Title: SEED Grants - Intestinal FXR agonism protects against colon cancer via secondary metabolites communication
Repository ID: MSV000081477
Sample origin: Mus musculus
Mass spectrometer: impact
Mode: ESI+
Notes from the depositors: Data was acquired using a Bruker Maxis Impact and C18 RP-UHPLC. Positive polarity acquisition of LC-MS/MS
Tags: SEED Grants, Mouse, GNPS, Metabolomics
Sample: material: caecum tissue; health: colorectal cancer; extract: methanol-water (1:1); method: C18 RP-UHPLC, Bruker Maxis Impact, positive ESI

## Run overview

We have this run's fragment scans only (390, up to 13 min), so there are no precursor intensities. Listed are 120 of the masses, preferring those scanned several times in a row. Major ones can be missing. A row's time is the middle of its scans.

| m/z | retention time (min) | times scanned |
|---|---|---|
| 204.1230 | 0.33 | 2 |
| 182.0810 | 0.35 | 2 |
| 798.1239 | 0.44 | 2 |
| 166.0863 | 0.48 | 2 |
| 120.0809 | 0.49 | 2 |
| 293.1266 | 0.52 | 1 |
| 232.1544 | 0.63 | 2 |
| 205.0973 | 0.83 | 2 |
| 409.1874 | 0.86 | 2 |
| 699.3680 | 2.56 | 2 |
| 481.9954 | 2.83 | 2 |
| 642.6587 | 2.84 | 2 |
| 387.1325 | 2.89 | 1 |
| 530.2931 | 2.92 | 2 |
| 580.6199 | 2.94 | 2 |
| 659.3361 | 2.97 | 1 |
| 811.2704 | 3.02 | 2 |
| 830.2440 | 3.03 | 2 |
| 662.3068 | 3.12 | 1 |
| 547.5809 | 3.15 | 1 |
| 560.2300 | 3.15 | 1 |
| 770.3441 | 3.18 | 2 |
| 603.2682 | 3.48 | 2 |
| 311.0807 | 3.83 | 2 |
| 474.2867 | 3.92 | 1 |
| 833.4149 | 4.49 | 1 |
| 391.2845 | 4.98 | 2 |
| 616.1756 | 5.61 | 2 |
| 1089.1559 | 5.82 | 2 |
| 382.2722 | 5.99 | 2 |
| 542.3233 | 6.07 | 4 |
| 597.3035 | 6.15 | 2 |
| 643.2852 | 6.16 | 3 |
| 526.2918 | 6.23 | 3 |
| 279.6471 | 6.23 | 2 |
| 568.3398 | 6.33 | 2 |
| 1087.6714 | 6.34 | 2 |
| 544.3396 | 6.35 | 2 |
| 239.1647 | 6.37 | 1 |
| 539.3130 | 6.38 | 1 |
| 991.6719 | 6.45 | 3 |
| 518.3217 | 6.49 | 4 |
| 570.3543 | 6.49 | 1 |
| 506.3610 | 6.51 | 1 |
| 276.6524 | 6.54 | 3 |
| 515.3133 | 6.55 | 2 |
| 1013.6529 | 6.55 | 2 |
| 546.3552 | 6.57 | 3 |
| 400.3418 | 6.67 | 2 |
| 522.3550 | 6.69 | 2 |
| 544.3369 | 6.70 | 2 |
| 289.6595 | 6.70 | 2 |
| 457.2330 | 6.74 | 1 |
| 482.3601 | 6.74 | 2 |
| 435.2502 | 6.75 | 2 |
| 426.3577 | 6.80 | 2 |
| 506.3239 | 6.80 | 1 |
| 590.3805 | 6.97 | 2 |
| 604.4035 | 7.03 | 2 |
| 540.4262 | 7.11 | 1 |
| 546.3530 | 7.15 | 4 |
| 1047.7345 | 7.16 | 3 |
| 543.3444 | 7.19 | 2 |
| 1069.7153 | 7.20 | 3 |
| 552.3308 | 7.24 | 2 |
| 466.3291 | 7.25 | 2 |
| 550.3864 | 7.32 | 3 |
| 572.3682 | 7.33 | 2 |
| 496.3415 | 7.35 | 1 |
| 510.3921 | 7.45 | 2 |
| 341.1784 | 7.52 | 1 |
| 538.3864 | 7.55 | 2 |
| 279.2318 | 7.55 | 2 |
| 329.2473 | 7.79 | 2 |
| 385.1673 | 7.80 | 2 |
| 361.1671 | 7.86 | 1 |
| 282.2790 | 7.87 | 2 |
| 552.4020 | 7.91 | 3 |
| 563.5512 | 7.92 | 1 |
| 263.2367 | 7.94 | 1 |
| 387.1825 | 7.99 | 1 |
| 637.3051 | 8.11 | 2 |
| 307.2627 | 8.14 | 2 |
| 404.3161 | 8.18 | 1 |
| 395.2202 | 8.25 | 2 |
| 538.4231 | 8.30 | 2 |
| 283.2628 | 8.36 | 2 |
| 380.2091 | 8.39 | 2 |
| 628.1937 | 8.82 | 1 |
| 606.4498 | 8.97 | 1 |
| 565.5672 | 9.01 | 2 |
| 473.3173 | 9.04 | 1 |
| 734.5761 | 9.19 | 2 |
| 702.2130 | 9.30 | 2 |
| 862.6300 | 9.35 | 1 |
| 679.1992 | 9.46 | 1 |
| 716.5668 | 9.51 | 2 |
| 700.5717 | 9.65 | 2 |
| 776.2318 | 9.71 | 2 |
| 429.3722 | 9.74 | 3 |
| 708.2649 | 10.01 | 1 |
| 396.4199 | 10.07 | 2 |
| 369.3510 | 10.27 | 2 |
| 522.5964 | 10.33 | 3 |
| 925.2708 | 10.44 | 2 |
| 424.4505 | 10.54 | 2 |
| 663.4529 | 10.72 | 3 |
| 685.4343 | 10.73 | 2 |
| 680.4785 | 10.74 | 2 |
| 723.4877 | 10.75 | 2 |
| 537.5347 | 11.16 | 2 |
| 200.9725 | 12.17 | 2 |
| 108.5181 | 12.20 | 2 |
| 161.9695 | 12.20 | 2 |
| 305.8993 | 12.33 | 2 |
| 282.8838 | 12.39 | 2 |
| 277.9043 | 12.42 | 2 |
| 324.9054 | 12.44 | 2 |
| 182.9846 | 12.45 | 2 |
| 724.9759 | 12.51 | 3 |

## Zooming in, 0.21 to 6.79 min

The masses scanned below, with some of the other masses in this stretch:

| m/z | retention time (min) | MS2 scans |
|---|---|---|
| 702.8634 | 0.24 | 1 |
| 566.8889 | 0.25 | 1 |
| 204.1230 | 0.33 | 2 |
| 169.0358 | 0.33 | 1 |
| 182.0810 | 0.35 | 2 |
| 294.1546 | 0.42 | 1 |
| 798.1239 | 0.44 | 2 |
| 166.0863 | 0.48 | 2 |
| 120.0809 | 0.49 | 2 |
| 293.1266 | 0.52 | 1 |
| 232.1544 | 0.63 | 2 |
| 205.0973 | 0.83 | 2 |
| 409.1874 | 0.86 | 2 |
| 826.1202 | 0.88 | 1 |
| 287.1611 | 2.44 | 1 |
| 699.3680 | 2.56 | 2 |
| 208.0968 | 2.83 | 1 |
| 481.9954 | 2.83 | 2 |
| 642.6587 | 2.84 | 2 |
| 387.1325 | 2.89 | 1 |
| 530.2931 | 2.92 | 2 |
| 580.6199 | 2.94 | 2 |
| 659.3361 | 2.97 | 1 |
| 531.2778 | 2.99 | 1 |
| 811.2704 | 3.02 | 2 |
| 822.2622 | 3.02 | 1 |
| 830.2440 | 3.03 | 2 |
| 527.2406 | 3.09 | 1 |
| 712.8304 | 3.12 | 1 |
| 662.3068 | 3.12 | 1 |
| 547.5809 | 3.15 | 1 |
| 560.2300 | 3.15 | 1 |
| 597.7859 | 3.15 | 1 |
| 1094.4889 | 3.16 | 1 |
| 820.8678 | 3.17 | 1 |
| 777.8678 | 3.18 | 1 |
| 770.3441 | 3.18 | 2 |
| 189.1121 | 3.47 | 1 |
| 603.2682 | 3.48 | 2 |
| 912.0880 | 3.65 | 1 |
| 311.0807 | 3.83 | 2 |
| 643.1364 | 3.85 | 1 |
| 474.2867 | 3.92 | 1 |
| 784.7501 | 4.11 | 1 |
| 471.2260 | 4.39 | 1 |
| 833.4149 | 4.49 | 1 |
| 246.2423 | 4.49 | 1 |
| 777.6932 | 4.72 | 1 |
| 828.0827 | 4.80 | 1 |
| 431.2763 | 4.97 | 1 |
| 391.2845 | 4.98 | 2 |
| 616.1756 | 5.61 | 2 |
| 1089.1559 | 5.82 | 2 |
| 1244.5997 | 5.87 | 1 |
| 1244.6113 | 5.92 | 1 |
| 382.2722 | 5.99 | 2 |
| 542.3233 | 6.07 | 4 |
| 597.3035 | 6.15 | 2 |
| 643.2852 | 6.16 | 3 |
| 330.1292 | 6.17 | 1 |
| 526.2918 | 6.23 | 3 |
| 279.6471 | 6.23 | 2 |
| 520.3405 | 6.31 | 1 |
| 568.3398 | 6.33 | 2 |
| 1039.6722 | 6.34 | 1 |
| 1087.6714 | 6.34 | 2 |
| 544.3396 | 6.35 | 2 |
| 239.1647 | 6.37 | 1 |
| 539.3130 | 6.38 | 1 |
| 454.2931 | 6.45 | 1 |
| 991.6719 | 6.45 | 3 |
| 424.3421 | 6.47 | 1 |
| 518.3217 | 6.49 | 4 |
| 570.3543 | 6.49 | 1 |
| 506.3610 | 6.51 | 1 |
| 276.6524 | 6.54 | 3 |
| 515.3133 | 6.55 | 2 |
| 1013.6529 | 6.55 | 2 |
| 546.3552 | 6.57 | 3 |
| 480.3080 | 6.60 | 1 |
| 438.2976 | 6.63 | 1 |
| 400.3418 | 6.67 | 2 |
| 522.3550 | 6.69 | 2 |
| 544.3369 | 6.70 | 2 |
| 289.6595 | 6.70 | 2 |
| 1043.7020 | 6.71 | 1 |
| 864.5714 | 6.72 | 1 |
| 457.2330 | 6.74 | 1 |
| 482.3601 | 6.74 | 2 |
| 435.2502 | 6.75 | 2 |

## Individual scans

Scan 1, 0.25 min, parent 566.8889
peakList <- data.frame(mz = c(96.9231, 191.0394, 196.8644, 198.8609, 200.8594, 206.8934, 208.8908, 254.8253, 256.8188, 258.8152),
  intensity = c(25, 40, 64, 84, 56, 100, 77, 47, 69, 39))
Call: Likely salt cluster ion. Estimated probability 0.80.

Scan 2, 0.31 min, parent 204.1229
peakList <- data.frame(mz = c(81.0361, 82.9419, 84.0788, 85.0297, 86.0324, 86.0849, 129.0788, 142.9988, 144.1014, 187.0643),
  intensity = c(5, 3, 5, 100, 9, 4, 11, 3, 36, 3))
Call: Ion formula C9H18NO4+; adduct and structure open. A better scan would help confirm this.

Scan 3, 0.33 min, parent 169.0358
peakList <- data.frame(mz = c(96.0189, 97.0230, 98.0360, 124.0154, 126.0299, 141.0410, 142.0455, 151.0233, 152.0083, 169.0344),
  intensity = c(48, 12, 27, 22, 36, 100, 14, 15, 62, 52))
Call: Losses from the precursor: NH3 to 152.0083, CO to 141.0410, HNCO to 126.0299, CH3NO to 124.0154. Candidate ion formulas, none certain: C5H5N4O3+, score 0.88. The first would be C5H4N4O3 as [M+H]+. Assuming C5H5N4O3+: fragment formulas: 141.0410 C4H5N4O2+, 126.0299 C4H4N3O2+, 96.0189 C3H2N3O+. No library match.

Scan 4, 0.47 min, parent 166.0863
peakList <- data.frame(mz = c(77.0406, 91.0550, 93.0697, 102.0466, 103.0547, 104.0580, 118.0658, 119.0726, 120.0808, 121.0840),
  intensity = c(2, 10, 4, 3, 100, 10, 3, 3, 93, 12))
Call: [M+H]+ of C9H11NO2; best candidate, uncertain: Phenylalanine, NC(Cc1ccccc1)C(=O)O. Estimated probability 0.68.
Peaks: 120.0808 C8H10N+; 103.0547 C8H7+; 93.0697 C7H9+; 91.0550 C7H7+
Ranked candidates for C9H11NO2 [M+H]+: Phenylalanine, NC(Cc1ccccc1)C(=O)O (0.68); none of these (0.32)

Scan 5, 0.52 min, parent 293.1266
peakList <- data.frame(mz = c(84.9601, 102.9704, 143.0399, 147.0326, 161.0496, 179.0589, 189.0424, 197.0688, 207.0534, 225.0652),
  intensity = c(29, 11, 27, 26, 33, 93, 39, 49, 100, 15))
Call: Likely metal adduct ion. Estimated probability 0.61.

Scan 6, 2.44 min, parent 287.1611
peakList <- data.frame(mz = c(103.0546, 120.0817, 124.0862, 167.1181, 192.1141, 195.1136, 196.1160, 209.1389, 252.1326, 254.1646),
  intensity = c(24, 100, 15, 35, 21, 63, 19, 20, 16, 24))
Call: Fragments with one fitting formula: 167.1181 C9H15N2O+, 103.0546 C8H7+. No formula scored well. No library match.

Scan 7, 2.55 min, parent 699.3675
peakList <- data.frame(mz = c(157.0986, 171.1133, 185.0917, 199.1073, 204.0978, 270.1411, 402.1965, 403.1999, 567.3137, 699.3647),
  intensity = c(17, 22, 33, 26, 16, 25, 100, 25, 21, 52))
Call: Ion C30H51N8O11+, likely [M+H]+ of C30H50N8O11; structure open. Estimated probability 0.90. Likely class: Polypeptides.
Peaks: 699.3647 precursor; 567.3137 C26H43N6O8+; 402.1965 C15H32NO11+; 270.1411 C7H20N5O6+; 204.0978 C7H14N3O4+; 199.1073 C9H15N2O3+; 185.0917 C8H13N2O3+; 171.1133 C8H15N2O2+

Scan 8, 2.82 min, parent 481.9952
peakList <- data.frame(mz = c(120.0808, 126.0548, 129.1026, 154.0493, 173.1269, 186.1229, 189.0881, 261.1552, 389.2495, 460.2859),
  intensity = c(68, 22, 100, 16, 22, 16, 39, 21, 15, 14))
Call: Fragments with one fitting formula: 129.1026 C6H13N2O+, 126.0548 C6H8NO2+, 120.0808 C8H10N+. No formula scored well. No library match.

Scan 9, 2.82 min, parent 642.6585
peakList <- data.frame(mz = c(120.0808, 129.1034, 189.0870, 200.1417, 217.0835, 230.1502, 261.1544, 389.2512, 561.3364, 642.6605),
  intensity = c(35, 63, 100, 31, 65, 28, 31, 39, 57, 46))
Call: Fragments with one fitting formula: 120.0808 C8H10N+. No formula scored well. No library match.

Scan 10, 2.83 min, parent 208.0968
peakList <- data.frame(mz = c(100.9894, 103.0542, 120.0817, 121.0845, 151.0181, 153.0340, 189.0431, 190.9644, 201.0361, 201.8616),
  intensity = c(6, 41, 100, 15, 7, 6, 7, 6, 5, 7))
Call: Likely N-acetylphenylalanine, CC(=O)NC(Cc1ccccc1)C(=O)O (C11H13NO3, [M+H]+). Estimated probability 0.77. Likely class: Carboxylic acids and derivatives. A better scan would help confirm this.
Peaks: 120.0817 C8H10N+ phenylalanine immonium; 103.0542 C8H7+
Ranked candidates for C11H13NO3 [M+H]+: N-acetylphenylalanine, CC(=O)NC(Cc1ccccc1)C(=O)O (0.77); none of these (0.23)

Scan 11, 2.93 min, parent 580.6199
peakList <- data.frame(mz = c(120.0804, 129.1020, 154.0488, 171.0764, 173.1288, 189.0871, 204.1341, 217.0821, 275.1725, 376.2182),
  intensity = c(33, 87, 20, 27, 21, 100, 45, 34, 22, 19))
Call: Fragments with one fitting formula: 173.1288 C8H17N2O2+, 171.0764 C7H11N2O3+, 129.1020 C6H13N2O+, 120.0804 C8H10N+. No formula scored well. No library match.

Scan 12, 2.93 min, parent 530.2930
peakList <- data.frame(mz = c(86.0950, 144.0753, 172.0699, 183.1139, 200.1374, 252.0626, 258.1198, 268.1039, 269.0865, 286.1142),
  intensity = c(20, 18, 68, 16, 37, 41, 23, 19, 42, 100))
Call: Tentative composition C22H40N7O8+. Estimated probability 0.55.
Peaks: 286.1142 C10H16N5O5+; 258.1198 C9H16N5O4+; 183.1139 C9H15N2O2+
Ranked candidates for C22H39N7O8 [M+H]+: CC(C)CC(N)C(=O)NC(CC(N)=O)C(=O)NCC(=O)NC(CC(N)=O)C(=O)NC(CC(C)C)C(=O)O (in silico) (0.11); none of these (0.89)

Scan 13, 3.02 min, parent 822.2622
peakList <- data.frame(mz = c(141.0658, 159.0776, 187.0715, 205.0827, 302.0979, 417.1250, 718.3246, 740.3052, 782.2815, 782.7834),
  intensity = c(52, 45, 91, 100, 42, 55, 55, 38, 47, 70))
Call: Fragments with one fitting formula: 141.0658 C6H9N2O2+. No formula scored well. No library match.

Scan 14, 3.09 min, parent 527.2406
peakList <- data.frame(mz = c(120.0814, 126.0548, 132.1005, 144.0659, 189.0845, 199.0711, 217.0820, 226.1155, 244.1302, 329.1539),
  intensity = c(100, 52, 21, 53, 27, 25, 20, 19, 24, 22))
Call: Fragments with one fitting formula: 144.0659 C6H10NO3+, 126.0548 C6H8NO2+, 120.0814 C8H10N+. No formula scored well. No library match.

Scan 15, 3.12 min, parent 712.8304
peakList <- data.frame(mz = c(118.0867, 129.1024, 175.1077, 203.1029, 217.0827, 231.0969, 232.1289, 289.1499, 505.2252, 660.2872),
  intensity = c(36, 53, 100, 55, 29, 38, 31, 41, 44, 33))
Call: Fragments with one fitting formula: 129.1024 C6H13N2O+, 118.0867 C5H12NO2+. No formula scored well. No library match.

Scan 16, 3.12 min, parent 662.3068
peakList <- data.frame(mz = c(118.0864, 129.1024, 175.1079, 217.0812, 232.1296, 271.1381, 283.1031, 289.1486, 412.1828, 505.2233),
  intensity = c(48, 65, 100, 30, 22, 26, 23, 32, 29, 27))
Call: Fragments with one fitting formula: 129.1024 C6H13N2O+, 118.0864 C5H12NO2+. No formula scored well. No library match.

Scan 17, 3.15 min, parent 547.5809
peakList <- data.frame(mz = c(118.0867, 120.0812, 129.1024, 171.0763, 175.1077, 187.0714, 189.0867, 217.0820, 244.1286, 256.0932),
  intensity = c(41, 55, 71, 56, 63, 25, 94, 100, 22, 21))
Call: Fragments with one fitting formula: 171.0763 C7H11N2O3+, 129.1024 C6H13N2O+, 120.0812 C8H10N+, 118.0867 C5H12NO2+. No formula scored well. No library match.

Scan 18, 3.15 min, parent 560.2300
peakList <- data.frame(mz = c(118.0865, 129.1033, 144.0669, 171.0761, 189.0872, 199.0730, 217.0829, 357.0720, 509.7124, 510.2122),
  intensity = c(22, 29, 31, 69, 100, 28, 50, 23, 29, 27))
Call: Fragments with one fitting formula: 171.0761 C7H11N2O3+, 118.0865 C5H12NO2+. No formula scored well. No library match.

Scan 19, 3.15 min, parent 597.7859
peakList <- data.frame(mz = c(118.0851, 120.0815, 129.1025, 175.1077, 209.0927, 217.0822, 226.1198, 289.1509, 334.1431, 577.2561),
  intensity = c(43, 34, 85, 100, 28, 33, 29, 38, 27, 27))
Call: Fragments with one fitting formula: 129.1025 C6H13N2O+, 120.0815 C8H10N+. No formula scored well. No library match.

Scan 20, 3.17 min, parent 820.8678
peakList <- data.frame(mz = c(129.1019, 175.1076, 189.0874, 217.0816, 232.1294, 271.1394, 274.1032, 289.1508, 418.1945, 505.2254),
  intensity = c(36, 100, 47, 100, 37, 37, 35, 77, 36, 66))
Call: No formula scored well. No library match.

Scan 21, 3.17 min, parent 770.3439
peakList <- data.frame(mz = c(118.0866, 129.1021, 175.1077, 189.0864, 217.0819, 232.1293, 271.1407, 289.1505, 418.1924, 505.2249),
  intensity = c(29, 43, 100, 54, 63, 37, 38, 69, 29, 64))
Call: Fragments with one fitting formula: 129.1021 C6H13N2O+, 118.0866 C5H12NO2+. No formula scored well. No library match.

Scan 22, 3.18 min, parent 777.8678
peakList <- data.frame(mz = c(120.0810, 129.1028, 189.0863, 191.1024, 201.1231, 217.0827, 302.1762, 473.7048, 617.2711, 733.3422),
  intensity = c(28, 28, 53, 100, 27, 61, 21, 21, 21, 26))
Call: Fragments with one fitting formula: 129.1028 C6H13N2O+, 120.0810 C8H10N+. No formula scored well. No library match.

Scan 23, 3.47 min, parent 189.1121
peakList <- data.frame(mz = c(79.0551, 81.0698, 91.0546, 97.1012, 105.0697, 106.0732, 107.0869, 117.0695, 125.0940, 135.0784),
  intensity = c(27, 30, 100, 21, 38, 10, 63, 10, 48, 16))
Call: Ion C9H17O4+, likely [M+H]+ of C9H16O4; structure open. Estimated probability 0.79.
Peaks: 117.0695 C9H9+; 105.0697 C8H9+; 97.1012 C7H13+; 91.0546 C7H7+; 81.0698 C6H9+; 79.0551 C6H7+
Ranked candidates for C9H16O4 [M+H]+: Azelaic acid, O=C(O)CCCCCCCC(=O)O (0.11); none of these (0.89)

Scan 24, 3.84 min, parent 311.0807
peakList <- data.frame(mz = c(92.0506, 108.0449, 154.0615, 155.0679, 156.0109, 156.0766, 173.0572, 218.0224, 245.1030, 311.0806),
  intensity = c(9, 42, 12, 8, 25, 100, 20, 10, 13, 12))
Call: Likely Sulfadimethoxine, COc1cc(NS(=O)(=O)c2ccc(N)cc2)nc(OC)n1 (C12H14N4O4S, [M+H]+). Estimated probability 0.78. Likely class: Benzene and substituted derivatives.
Peaks: 311.0806 precursor; 245.1030 C12H13N4O2+; 218.0224 C6H8N3O4S+ (*S(=O)(=O)Nc1cc(OC)nc(OC)n1); 156.0766 C6H10N3O2+ (*Nc1cc(OC)nc(OC)n1); 156.0109 C6H6NO2S+ (*S(=O)(=O)c1ccc(N)cc1); 154.0615 C6H8N3O2+ (*Nc1cc(OC)nc(OC)n1); 108.0449 C6H6NO+
Ranked candidates for C12H14N4O4S [M+H]+: Sulfadimethoxine, COc1cc(NS(=O)(=O)c2ccc(N)cc2)nc(OC)n1 (0.78); sulphamoprine, COc1cc(OC)nc(NS(=O)(=O)c2ccc(N)cc2)n1 (0.09); Sulfadoxine, COc1ncnc(NS(=O)(=O)c2ccc(N)cc2)c1OC (0.05); none of these (0.08)

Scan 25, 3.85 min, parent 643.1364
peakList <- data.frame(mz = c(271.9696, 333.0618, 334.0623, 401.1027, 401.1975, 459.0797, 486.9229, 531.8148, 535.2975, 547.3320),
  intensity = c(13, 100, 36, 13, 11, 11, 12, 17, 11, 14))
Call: Appears at about the same time as scan 24, and the two masses fit one molecule, C12H14N4O4S, as [M+H]+ there and [2M+Na]+ here. So this ion is probably C24H28N8NaO8S2+.
Peaks: 401.1975 C22H23N7O+•

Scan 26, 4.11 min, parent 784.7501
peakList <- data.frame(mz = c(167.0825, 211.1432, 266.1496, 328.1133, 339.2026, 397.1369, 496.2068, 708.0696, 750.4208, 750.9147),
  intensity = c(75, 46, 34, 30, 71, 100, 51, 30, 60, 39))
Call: No formula scored well. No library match.

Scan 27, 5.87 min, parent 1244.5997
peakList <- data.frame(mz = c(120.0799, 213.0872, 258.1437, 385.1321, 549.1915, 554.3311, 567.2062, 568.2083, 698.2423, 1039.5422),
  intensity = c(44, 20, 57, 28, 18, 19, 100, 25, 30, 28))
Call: No formula scored well. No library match.

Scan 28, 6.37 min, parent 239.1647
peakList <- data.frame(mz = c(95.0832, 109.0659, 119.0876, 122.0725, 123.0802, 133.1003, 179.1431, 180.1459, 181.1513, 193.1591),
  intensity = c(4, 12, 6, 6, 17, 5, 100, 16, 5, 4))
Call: Tentatively 3,4-Dimethyl-5-pentyl-2-furanpropanoic acid, CCCCCc1oc(CCC(=O)O)c(C)c1C or a related isomer (C14H22O3, [M+H]+). A better scan would help confirm this. Estimated probability 0.53.
Peaks: 193.1591 C13H21O+; 179.1431 C12H19O+; 133.1003 C10H13+; 123.0802 C8H11O+
Ranked candidates for C14H22O3 [M+H]+: 3,4-Dimethyl-5-pentyl-2-furanpropanoic acid, CCCCCc1oc(CCC(=O)O)c(C)c1C (0.39); none of these (0.61)

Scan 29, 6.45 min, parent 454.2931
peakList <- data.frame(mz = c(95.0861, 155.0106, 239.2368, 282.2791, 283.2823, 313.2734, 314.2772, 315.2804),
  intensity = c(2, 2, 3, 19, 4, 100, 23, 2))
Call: [M+H]+ of LPE 16:0, C21H44NO7P (rule-based lipid annotation).
Peaks: 313.2734 C19H37O3+; 282.2791 C18H36NO+

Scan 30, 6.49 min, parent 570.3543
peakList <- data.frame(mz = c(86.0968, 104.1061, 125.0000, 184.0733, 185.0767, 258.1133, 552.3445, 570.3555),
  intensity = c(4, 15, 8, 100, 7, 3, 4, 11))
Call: lysophosphatidylcholine; LPC 22:5; C30H52NO7P; [M+H]+. The chain is known only by its carbons and double bonds.
Peaks: 570.3555 precursor; 184.0733 C5H15NO4P+; 125.0000 C2H6O4P+; 104.1061 C5H14NO+

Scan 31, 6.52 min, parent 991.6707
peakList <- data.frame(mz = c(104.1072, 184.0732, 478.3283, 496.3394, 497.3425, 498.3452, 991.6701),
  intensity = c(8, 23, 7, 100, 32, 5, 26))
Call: Ion formula C48H101N2O14P2+; adduct and structure open. Estimated probability 0.98. Likely class: Glycerophospholipids.
Peaks: 991.6701 precursor; 496.3394 C24H51NO7P+; 478.3283 C24H49NO6P+; 184.0732 C5H15NO4P+; 104.1072 C5H14NO+

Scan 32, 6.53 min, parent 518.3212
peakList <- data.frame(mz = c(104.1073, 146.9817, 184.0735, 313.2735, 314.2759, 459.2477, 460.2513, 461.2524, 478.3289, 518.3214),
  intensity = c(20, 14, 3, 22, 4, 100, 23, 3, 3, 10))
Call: C24H50NO7P, [M+Na]+: LPC 16:0 or an isomer (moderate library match). (lysophosphatidylcholine).
Peaks: 518.3214 precursor; 459.2477 C21H41NaO7P+; 313.2735 C19H37O3+; 146.9817 C2H5NaO4P+; 104.1073 C5H14NO+

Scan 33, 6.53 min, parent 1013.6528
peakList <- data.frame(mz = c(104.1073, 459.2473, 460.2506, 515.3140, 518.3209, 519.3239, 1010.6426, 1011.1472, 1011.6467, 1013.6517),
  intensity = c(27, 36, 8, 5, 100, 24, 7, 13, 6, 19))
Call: Elutes with scan 32, and the two masses fit one molecule, C24H50NO7P, as [M+Na]+ there and [2M+Na]+ here. So this ion is probably C48H100N2NaO14P2+.
Peaks: 518.3209 C24H50NNaO7P+; 104.1073 C5H14NO+

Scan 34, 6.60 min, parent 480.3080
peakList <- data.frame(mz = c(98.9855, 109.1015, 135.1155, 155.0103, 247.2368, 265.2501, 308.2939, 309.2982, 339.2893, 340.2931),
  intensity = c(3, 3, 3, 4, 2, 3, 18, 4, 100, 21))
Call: Lipid: LPE 18:1 (C23H46NO7P, [M+H]+). The chain is known only by its carbons and double bonds.
Peaks: 339.2893 C21H39O3+; 308.2939 C20H38NO+; 155.0103 C3H8O5P+

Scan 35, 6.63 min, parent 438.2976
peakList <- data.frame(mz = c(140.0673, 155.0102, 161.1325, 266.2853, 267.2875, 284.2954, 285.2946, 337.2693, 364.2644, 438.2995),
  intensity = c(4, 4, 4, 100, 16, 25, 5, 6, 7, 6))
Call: Ion C21H45NO6P+, likely [M+H]+ of C21H44NO6P; structure open. Estimated probability 0.94. Likely class: Glycerophospholipids.
Peaks: 438.2995 precursor; 284.2954 C18H38NO+; 266.2853 C18H36N+; 155.0102 C3H8O5P+

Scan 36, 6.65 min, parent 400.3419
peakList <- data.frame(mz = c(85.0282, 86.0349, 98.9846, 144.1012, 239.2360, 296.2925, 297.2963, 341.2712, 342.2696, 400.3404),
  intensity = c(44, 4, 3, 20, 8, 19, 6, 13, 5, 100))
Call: acylcarnitine; CAR 16:0; C23H45NO4; [M+H]+.
Peaks: 400.3404 precursor; 144.1012 C7H14NO2+; 85.0282 C4H5O2+

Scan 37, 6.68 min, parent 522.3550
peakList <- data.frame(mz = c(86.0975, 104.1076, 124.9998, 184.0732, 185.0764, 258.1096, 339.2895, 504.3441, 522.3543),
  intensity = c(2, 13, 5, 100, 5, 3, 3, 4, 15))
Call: lysophosphatidylcholine; LPC 18:1; C26H52NO7P; [M+H]+.
Peaks: 522.3543 precursor; 504.3441 C26H51NO6P+; 184.0732 C5H15NO4P+; 124.9998 C2H6O4P+; 104.1076 C5H14NO+

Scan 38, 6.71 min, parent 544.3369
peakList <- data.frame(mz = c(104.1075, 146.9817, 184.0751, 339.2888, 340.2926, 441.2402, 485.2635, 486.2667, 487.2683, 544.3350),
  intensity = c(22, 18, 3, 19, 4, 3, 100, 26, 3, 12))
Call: Appears at about the same time as scan 37, and together they fit one molecule, C26H52NO7P, as [M+H]+ there and [M+Na]+ here. That would make the ion C26H52NNaO7P+.
Peaks: 544.3350 precursor; 485.2635 C23H43NaO7P+; 339.2888 C21H39O3+; 146.9817 C2H5NaO4P+; 104.1075 C5H14NO+

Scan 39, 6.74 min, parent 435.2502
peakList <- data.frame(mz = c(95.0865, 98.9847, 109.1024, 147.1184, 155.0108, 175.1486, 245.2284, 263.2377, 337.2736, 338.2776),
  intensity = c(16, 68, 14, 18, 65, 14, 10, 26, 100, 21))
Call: A weak lead: LPA 18:2, C21H39O7P, [M+H]+. Estimated probability 0.57.
Peaks: 337.2736 C21H37O3+; 263.2377 C18H31O+; 175.1486 C13H19+; 155.0108 C3H8O5P+; 98.9847 H4O4P+; 95.0865 C7H11+

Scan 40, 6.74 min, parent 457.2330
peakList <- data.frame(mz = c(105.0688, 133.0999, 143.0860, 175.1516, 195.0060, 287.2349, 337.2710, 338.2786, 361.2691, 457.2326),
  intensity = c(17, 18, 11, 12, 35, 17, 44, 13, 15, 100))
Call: Comes out with scan 39, and together they fit one molecule, C21H39O7P, as [M+H]+ there and [M+Na]+ here. A weak lead: LPA 18:2, C21H39O7P, [M+Na]+. Estimated probability 0.61.
Peaks: 457.2326 precursor; 337.2710 C19H38NaO3+; 287.2349 C18H32NaO+; 143.0860 C11H11+

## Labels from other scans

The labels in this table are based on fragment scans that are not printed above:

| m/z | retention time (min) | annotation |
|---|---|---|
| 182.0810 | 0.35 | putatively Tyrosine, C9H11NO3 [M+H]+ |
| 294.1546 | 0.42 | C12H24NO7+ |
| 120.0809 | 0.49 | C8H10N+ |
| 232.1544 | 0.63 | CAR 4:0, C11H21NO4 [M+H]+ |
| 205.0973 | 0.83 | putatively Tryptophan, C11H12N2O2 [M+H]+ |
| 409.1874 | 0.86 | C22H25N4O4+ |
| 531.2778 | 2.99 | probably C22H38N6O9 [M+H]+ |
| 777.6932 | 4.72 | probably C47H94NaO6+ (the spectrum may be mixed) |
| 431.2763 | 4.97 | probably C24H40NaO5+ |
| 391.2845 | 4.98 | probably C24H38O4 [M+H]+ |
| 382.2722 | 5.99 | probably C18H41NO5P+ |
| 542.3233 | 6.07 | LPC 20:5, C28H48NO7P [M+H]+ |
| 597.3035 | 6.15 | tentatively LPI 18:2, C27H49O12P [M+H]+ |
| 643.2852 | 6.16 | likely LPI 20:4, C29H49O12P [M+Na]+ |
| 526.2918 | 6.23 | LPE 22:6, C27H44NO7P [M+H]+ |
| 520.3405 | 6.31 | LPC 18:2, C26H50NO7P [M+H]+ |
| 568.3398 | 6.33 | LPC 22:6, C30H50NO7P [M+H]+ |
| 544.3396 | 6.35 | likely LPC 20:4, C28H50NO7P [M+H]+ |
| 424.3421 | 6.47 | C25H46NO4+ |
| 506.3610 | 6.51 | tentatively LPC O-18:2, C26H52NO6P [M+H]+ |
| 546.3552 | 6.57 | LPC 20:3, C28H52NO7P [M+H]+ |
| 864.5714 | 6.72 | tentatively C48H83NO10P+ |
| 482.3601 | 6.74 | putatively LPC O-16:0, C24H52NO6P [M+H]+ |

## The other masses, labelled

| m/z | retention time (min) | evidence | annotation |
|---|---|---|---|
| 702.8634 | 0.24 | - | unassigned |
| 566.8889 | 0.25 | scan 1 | probably a salt cluster ion |
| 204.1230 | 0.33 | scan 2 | probably C9H18NO4+ |
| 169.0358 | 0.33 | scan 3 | unassigned |
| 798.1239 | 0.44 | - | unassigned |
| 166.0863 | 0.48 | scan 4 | tentatively Phenylalanine, C9H11NO2 [M+H]+ |
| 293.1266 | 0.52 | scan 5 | probably a metal adduct ion |
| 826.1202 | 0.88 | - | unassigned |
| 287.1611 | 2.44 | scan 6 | unassigned |
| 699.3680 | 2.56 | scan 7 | probably C30H50N8O11 [M+H]+ |
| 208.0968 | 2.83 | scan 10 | likely N-acetylphenylalanine, C11H13NO3 [M+H]+ |
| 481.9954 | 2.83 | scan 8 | unassigned |
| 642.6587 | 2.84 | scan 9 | unassigned |
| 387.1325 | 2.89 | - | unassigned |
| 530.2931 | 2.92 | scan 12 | tentatively C22H40N7O8+ |
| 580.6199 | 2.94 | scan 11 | unassigned |
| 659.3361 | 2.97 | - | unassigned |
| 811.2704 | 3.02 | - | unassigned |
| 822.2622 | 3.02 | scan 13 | unassigned |
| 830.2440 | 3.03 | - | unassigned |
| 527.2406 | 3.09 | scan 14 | unassigned |
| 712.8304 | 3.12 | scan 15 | unassigned |
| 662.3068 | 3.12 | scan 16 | unassigned |
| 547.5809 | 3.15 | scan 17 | unassigned |
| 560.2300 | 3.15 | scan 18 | unassigned |
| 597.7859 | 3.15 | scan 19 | unassigned |
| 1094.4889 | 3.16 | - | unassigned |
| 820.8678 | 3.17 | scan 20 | unassigned |
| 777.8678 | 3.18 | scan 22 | unassigned |
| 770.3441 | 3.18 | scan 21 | unassigned |
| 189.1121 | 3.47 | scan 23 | probably C9H16O4 [M+H]+ |
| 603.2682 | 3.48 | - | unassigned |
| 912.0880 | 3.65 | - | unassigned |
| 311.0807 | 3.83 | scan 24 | likely Sulfadimethoxine, C12H14N4O4S [M+H]+, often an added standard |
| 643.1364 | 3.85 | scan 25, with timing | probably [2M+Na]+ of the molecule that gives 311.0807 (likely Sulfadimethoxine), often an added standard |
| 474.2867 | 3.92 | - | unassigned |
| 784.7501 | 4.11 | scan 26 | unassigned |
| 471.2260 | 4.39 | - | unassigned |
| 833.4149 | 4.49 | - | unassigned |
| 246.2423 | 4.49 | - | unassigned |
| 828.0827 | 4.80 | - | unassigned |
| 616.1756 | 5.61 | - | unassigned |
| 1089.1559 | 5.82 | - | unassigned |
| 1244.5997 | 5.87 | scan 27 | unassigned |
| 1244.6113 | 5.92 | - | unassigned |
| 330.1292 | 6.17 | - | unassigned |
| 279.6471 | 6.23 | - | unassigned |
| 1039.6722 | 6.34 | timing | probably [2M+H]+ of the molecule that gives 520.3405 (LPC 18:2) |
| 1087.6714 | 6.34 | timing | probably [2M+H]+ of the molecule that gives 544.3396 (likely LPC 20:4) |
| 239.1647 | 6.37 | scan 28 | tentatively 3,4-Dimethyl-5-pentyl-2-furanpropanoic acid or an isomer, C14H22O3 [M+H]+ |
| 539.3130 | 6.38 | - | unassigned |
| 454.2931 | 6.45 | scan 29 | LPE 16:0, C21H44NO7P [M+H]+ |
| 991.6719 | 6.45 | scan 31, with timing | probably [2M+H]+ of the molecule that gives 518.3217 (tentatively LPC 16:0 or an isomer) |
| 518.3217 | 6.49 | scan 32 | tentatively LPC 16:0 or an isomer, C24H50NO7P [M+Na]+ |
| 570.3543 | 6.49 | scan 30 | LPC 22:5, C30H52NO7P [M+H]+ |
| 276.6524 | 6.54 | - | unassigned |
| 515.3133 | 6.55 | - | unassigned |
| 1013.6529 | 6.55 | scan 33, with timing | probably [2M+Na]+ of the molecule that gives 518.3217 (tentatively LPC 16:0 or an isomer) |
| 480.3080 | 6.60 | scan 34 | LPE 18:1, C23H46NO7P [M+H]+ |
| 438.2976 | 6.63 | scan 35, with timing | probably C21H44NO6P [M+H]+, though it may just be [M+K]+ of the molecule that gives 400.3418 (CAR 16:0) |
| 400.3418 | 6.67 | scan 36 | CAR 16:0, C23H45NO4 [M+H]+ |
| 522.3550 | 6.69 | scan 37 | LPC 18:1, C26H52NO7P [M+H]+ |
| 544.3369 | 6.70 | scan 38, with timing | probably [M+Na]+ of the molecule that gives 522.3550 (LPC 18:1) |
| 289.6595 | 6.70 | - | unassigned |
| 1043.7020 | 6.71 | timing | probably [2M+H]+ of the molecule that gives 522.3550 (LPC 18:1) |
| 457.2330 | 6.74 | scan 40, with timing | probably [M+Na]+ of the molecule that gives 435.2502 (tentatively LPA 18:2) |
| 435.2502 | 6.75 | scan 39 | tentatively LPA 18:2, C21H39O7P [M+H]+ |

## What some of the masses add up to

- At 3.83 min, 2 masses probably come from one molecule, likely Sulfadimethoxine (C12H14N4O4S), often an added standard: 311.0807 [M+H]+ and 643.1364 [2M+Na]+.
- At 6.31 min, 2 masses probably come from one molecule, LPC 18:2 (C26H50NO7P): 520.3405 [M+H]+ and 1039.6722 [2M+H]+.
- At 6.35 min, 2 masses probably come from one molecule, likely LPC 20:4 (C28H50NO7P): 544.3396 [M+H]+ and 1087.6714 [2M+H]+.
- At 6.49 min, 3 masses probably come from one molecule, tentatively LPC 16:0 or an isomer (C24H50NO7P): 518.3217 [M+Na]+, 991.6719 [2M+H]+ and 1013.6529 [2M+Na]+.
- At 6.69 min, 3 masses probably come from one molecule, LPC 18:1 (C26H52NO7P): 522.3550 [M+H]+, 544.3369 [M+Na]+ and 1043.7020 [2M+H]+.
- At 6.75 min, 2 masses probably come from one molecule, tentatively LPA 18:2 (C21H39O7P): 435.2502 [M+H]+ and 457.2330 [M+Na]+.